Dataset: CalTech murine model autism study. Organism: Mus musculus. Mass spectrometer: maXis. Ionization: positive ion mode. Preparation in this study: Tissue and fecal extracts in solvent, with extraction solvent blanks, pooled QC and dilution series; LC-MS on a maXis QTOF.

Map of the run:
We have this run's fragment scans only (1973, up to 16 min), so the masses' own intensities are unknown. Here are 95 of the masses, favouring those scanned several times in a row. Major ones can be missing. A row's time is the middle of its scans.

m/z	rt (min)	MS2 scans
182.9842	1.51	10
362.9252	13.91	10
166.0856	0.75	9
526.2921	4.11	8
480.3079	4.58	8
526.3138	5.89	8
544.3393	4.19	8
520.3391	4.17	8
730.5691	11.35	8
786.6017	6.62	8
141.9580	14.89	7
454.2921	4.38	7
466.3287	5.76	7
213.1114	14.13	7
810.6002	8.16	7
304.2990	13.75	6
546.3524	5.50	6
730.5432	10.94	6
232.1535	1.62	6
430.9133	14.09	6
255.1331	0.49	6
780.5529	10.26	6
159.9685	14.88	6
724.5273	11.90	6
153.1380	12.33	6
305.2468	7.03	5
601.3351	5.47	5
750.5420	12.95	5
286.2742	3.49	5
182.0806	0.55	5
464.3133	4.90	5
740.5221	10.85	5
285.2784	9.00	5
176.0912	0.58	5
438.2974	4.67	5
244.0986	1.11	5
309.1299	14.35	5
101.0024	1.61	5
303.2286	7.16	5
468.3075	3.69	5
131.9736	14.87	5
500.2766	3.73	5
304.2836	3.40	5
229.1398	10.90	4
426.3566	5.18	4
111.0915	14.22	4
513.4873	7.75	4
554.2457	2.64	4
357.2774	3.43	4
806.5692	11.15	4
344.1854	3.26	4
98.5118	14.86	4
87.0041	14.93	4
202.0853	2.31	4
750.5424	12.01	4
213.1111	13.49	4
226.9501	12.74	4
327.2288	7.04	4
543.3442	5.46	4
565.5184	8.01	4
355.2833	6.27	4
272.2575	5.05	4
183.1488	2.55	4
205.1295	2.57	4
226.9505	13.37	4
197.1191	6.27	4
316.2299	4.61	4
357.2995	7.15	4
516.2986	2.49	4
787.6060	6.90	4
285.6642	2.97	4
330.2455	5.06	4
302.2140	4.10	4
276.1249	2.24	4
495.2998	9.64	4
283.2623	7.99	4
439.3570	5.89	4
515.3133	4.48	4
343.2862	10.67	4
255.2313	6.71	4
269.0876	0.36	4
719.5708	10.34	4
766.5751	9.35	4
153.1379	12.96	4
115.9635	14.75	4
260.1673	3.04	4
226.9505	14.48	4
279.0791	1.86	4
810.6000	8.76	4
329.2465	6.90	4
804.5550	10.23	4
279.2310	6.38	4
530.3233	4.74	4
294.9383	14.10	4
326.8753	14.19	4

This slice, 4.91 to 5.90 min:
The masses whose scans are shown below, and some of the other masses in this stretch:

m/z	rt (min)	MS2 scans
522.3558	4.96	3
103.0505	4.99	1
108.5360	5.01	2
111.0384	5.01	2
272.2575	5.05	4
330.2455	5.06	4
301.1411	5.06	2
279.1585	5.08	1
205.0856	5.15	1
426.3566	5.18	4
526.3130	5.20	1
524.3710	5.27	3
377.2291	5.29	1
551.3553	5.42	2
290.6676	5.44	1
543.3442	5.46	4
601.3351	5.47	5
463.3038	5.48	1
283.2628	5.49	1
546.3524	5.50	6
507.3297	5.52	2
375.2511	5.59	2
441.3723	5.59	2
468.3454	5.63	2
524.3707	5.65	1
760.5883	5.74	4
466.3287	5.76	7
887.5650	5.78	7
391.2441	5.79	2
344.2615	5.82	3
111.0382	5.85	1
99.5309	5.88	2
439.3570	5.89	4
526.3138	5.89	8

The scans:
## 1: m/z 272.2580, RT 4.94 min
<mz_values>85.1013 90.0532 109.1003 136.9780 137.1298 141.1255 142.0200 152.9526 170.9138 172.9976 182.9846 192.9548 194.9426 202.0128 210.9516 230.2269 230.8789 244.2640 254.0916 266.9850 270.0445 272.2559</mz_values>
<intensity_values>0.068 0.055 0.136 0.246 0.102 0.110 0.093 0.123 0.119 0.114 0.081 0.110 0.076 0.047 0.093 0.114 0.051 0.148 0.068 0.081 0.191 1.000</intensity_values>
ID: Tentative composition C16H34NO2+.

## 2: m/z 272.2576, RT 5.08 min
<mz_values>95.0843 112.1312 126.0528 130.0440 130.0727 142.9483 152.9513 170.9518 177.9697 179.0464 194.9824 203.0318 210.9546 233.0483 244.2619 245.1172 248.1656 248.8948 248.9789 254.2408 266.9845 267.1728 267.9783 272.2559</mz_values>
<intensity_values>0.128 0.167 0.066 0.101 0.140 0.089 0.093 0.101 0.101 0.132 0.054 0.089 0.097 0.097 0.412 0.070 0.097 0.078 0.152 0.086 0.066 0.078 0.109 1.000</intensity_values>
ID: Tentative composition C16H34NO2+.

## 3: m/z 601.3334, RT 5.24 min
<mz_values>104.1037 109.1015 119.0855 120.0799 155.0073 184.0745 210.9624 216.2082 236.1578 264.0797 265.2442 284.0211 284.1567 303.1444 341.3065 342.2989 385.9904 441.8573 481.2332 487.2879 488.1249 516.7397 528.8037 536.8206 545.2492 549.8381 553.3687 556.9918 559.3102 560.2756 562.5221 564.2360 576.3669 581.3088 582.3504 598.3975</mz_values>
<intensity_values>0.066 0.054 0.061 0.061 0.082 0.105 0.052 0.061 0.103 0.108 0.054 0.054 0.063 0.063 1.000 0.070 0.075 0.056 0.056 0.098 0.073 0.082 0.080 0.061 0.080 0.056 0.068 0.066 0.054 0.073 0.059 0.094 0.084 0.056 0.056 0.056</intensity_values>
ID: Tentatively the lipid LPI 18:0 (C27H53O12P, [M+H]+). Confidence 0.52.
Peak assignments: 109.1015 C8H13+; 119.0855 C9H11+; 210.9624 C4H4O8P+; 303.1444 C14H23O7+; 341.3065 C21H41O3+; 487.2879 C25H43O9+

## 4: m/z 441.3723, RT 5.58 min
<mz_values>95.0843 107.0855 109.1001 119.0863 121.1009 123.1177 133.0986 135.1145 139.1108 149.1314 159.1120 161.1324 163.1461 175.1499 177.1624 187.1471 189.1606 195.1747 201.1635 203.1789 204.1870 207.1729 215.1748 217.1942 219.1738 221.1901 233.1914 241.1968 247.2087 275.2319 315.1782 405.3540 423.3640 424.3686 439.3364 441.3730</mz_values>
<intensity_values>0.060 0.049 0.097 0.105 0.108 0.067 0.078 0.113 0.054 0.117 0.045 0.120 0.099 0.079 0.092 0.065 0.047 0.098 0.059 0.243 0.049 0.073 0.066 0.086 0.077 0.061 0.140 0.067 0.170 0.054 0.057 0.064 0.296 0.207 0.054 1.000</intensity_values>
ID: Composition C30H49O2+; not identified further. Confidence 1.00.
Peak assignments: 95.0843 C7H11+; 107.0855 C8H11+; 109.1001 C8H13+; 119.0863 C9H11+; 121.1009 C9H13+; 123.1177 C9H15+; 139.1108 C9H15O+; 149.1314 C11H17+; 161.1324 C12H17+; 177.1624 C13H21+; 187.1471 C14H19+; 195.1747 C13H23O+; 201.1635 C15H21+; 203.1789 C15H23+; 207.1729 C14H23O+; 217.1942 C16H25+; 219.1738 C15H23O+; 221.1901 C15H25O+; 423.3640 C30H47O+; 441.3730 precursor

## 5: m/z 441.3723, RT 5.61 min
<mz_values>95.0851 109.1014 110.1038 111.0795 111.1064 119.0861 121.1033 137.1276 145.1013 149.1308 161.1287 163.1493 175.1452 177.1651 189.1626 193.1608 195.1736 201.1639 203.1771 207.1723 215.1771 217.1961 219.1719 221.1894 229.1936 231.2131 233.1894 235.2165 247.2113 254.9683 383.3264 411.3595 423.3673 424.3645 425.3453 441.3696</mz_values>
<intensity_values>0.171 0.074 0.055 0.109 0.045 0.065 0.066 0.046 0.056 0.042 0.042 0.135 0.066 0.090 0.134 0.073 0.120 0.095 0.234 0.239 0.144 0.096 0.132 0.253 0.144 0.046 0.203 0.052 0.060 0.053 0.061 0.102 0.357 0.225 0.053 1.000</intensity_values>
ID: Composition C30H49O2+; not identified further. Confidence 1.00.
Peak assignments: 95.0851 C7H11+; 109.1014 C8H13+; 111.0795 C7H11O+; 119.0861 C9H11+; 145.1013 C11H13+; 149.1308 C11H17+; 189.1626 C14H21+; 195.1736 C13H23O+; 201.1639 C15H21+; 207.1723 C14H23O+; 215.1771 C16H23+; 217.1961 C16H25+; 219.1719 C15H23O+; 221.1894 C15H25O+; 229.1936 C17H25+; 233.1894 C16H25O+; 411.3595 C29H47O+; 441.3696 precursor

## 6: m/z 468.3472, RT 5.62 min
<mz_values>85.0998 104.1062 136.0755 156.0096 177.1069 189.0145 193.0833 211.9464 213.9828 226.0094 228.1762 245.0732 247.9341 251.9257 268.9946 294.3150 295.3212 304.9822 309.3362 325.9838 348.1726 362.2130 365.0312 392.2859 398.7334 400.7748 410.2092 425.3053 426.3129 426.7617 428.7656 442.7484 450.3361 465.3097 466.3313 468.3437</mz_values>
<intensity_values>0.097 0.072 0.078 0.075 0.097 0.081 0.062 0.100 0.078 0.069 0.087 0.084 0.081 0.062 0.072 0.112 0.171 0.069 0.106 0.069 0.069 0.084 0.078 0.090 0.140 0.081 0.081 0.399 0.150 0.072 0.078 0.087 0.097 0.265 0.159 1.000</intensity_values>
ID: Tentative composition C23H51NO6P+. This scan alone may not settle the call.

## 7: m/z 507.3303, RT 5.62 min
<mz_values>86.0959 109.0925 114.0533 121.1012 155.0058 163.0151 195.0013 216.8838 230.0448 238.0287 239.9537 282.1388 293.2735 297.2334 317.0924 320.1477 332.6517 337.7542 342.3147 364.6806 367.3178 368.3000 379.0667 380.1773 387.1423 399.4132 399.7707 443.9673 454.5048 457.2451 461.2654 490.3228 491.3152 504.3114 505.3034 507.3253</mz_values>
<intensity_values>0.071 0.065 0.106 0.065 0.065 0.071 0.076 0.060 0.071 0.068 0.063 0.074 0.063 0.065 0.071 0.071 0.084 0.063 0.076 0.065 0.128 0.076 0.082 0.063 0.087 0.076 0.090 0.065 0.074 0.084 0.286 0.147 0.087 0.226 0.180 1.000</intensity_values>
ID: Low-mass fragments fit 121.1012 C9H13+, 86.0959 C5H12N+. No formula scored well. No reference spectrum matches.

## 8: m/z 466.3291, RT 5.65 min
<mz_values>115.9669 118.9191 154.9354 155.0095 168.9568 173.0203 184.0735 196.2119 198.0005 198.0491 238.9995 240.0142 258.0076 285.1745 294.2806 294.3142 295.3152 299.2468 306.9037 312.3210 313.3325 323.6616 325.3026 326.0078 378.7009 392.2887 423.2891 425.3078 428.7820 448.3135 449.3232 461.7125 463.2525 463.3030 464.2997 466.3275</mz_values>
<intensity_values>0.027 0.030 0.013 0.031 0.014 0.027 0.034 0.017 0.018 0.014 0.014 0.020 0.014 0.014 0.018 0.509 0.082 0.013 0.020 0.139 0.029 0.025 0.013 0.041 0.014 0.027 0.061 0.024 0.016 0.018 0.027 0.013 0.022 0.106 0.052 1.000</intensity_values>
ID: Probably LPE O-18:1, C23H48NO6P, as [M+H]+. Confidence 0.85.
Peak assignments: 155.0095 C3H8O5P+; 173.0203 C3H10O6P+; 184.0735 C5H15NO4P+; 294.3142 C20H40N+; 392.2887 C20H43NO4P+; 423.2891 C21H44O6P+; 466.3275 precursor

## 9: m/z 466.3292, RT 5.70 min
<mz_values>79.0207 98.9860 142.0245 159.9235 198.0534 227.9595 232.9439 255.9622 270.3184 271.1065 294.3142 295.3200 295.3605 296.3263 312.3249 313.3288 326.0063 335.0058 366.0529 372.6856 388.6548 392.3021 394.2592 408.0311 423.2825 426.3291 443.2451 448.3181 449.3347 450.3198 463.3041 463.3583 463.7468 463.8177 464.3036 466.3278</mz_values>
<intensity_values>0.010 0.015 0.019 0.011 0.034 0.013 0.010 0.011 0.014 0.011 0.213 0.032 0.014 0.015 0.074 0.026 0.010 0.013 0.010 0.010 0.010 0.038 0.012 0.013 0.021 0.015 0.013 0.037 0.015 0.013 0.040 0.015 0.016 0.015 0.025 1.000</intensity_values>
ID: Tentatively the lipid LPE O-18:1 (C23H48NO6P, [M+H]+). Confidence 0.63.
Peak assignments: 294.3142 C20H40N+; 312.3249 C20H42NO+; 423.2825 C21H44O6P+; 448.3181 C23H47NO5P+; 466.3278 precursor

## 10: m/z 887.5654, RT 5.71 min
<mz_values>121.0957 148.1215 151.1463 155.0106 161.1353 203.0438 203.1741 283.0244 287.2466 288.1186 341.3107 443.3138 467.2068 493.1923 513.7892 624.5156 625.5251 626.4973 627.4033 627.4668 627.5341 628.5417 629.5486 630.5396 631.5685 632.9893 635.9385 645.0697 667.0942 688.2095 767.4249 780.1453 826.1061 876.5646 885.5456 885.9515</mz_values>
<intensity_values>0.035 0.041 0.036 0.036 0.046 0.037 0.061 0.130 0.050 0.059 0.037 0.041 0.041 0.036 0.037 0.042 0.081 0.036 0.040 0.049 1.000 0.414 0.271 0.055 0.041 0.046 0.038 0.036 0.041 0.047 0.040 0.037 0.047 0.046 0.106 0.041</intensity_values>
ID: Probably PI 38:4, C47H83O13P, as [M+H]+. Confidence 0.76.
Peak assignments: 467.2068 C27H31O7+; 625.5251 C38H74O4P+; 627.5341 C41H71O4+; 629.5486 C41H73O4+; 631.5685 C41H75O4+

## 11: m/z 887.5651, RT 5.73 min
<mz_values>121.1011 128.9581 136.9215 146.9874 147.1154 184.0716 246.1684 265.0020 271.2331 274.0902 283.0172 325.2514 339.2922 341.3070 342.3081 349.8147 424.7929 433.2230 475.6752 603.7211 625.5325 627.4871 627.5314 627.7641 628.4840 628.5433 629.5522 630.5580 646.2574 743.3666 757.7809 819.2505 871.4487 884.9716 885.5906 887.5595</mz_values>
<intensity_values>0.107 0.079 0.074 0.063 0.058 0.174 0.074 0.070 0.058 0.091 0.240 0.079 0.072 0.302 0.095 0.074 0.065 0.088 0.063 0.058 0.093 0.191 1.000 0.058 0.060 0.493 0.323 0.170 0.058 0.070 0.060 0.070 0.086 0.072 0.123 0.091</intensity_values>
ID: Probably PI 38:4, C47H83O13P, as [M+H]+. Confidence 0.77.
Peak assignments: 121.1011 C9H13+; 147.1154 C11H15+; 627.4871 C40H68O3P+; 627.5314 C41H71O4+; 629.5522 C41H73O4+; 887.5595 precursor

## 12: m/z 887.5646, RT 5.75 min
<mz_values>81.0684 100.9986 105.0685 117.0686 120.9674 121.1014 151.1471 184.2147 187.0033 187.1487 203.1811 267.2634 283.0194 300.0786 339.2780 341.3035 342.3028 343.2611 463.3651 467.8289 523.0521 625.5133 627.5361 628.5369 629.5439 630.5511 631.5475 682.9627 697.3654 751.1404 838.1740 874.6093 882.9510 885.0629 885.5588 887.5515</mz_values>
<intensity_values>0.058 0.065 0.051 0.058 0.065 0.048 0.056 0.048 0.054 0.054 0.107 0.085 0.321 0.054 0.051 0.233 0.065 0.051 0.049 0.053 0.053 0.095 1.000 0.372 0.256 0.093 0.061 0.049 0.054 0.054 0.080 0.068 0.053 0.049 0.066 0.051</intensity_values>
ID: Likely formula C47H83O13P ([M+H]+, ion C47H84O13P+). Confidence 0.75. Class: Glycerophospholipids.
Peak assignments: 81.0684 C6H9+; 100.9986 H6O4P+; 105.0685 C8H9+; 117.0686 C9H9+; 120.9674 C2H2O4P+; 121.1014 C9H13+; 151.1471 C11H19+; 187.1487 C14H19+; 283.0194 C8H12O9P+; 341.3035 C21H41O3+; 343.2611 C23H35O2+; 627.5361 C41H71O4+; 887.5515 precursor

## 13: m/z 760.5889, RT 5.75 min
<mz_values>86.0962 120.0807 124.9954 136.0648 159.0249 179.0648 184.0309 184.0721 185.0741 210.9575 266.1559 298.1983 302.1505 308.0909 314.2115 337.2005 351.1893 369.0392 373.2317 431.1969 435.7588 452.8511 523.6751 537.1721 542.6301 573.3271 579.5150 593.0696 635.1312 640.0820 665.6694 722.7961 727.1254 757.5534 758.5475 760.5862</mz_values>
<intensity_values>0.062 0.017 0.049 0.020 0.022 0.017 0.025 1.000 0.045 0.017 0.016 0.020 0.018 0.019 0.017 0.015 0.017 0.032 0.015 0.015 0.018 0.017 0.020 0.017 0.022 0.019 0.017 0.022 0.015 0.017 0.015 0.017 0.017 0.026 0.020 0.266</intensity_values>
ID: Probably PC 34:1, C42H82NO8P, as [M+H]+. Confidence 0.85.
Peak assignments: 86.0962 C5H12N+; 184.0721 C5H15NO4P+; 760.5862 precursor

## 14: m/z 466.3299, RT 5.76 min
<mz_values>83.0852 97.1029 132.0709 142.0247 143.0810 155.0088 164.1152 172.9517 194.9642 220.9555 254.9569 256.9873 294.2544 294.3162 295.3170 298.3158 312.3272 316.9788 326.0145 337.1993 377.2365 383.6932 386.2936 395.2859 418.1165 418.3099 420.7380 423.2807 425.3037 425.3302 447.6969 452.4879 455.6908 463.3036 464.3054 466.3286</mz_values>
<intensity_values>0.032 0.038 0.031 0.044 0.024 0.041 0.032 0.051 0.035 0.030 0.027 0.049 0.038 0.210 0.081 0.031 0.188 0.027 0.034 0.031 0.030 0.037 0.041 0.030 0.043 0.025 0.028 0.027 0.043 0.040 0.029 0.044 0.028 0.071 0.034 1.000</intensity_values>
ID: Tentative composition C23H49NO6P+.

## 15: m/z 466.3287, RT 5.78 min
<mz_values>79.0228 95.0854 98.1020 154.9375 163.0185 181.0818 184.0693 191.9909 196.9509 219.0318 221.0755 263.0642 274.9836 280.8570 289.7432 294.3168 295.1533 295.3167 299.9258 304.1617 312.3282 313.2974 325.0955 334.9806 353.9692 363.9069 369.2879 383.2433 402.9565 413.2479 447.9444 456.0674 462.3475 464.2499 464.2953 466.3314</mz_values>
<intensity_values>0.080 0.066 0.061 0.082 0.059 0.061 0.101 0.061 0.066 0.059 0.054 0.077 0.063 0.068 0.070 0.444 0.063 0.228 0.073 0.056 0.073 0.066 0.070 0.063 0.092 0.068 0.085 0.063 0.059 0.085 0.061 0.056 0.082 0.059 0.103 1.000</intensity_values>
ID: Tentative composition C23H49NO6P+.

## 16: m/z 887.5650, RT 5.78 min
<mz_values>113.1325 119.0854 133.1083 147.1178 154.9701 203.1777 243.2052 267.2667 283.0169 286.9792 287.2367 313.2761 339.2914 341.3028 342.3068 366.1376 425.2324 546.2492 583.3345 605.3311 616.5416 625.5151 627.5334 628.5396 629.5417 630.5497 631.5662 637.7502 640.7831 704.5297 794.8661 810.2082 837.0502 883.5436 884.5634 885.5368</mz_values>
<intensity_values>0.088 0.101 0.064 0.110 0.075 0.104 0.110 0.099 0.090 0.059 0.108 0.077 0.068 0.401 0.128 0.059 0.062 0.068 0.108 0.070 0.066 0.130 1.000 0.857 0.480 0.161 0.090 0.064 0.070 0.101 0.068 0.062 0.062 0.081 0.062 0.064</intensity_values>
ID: Likely formula C47H83O13P ([M+H]+, ion C47H84O13P+). Confidence 0.80.
Peak assignments: 113.1325 C8H17+; 119.0854 C9H11+; 203.1777 C15H23+; 267.2667 C18H35O+; 283.0169 C15H8O4P+; 287.2367 C20H31O+; 341.3028 C21H41O3+; 425.2324 C26H33O5+; 605.3311 C26H54O13P+; 627.5334 C41H71O4+; 631.5662 C41H75O4+

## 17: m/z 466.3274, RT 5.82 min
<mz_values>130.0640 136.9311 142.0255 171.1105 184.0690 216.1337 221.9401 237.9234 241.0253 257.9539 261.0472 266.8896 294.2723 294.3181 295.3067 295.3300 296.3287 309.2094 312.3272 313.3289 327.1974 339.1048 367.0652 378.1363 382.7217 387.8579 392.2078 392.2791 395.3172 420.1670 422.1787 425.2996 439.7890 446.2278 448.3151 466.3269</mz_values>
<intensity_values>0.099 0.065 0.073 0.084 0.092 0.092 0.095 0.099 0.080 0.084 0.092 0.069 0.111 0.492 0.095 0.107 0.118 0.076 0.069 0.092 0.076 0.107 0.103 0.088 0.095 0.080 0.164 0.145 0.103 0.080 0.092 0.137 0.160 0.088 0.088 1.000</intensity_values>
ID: Composition C23H49NO6P+; not identified further. This scan alone may not settle the call.

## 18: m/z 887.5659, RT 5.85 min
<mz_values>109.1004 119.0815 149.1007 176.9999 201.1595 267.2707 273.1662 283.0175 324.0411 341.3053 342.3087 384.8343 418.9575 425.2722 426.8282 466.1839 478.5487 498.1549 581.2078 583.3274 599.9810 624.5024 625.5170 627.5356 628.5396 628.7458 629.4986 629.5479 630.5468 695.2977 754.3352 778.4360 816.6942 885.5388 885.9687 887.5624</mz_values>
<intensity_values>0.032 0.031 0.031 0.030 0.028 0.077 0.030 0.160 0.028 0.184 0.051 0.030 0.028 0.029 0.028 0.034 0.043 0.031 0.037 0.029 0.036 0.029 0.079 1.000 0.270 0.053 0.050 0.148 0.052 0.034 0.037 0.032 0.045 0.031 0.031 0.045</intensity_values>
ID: Probably PI 38:4, C47H83O13P, as [M+H]+. Confidence 0.76.
Peak assignments: 341.3053 C21H41O3+; 627.5356 C41H71O4+; 629.5479 C41H73O4+; 887.5624 precursor

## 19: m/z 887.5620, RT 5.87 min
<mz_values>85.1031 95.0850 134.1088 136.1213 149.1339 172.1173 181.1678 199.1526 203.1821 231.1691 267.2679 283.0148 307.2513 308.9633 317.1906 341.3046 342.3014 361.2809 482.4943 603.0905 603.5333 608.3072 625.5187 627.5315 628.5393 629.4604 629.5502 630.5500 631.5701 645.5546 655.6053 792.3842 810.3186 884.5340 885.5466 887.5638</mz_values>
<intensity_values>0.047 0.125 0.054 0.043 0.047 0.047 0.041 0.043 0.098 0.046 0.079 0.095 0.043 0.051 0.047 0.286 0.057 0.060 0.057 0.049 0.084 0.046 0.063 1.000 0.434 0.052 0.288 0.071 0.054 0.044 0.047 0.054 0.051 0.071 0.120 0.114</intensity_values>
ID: Probably PI 38:4, C47H83O13P, as [M+H]+. Confidence 0.80.
Peak assignments: 95.0850 C7H11+; 267.2679 C18H35O+; 283.0148 C15H8O4P+; 308.9633 C8H6O11P+; 317.1906 C23H25O+; 341.3046 C21H41O3+; 603.5333 C39H71O4+; 627.5315 C41H71O4+; 629.4604 C35H65O9+; 629.5502 C41H73O4+; 655.6053 C44H79O3+; 887.5638 precursor

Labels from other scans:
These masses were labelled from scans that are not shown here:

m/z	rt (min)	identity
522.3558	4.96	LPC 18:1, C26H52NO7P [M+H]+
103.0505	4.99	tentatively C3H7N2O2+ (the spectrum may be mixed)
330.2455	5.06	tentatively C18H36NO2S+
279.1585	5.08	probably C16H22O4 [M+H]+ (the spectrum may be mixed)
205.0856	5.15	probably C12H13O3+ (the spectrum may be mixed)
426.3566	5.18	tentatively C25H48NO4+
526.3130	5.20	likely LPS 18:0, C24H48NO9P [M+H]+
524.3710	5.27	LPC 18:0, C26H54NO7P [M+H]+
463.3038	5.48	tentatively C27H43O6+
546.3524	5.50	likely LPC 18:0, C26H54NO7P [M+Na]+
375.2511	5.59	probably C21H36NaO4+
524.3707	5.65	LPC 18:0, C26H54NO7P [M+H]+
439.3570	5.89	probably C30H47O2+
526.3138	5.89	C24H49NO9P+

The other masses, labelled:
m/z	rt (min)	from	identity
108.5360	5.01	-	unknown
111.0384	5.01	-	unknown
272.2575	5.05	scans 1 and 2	tentatively C16H34NO2+
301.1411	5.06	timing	probably [M+Na]+ of the molecule that gives 279.1585 (C16H22O4)
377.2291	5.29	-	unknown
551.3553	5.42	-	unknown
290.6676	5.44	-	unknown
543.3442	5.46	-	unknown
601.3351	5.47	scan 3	tentatively LPI 18:0, C27H53O12P [M+H]+
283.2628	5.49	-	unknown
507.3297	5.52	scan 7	unknown
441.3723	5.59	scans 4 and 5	C30H49O2+
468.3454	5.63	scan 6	tentatively C23H51NO6P+
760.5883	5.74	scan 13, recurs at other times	likely PC 34:1, C42H82NO8P [M+H]+ (perhaps background, or a peak's tail)
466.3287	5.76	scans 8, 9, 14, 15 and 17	likely LPE O-18:1, C23H48NO6P [M+H]+
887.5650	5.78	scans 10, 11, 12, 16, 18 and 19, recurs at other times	likely PI 38:4, C47H83O13P [M+H]+ (perhaps background, or a peak's tail)
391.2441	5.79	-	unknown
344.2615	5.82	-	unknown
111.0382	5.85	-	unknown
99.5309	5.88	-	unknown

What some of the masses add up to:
- At 5.08 min, 2 masses probably come from one molecule, C16H22O4: 279.1585 [M+H]+ and 301.1411 [M+Na]+.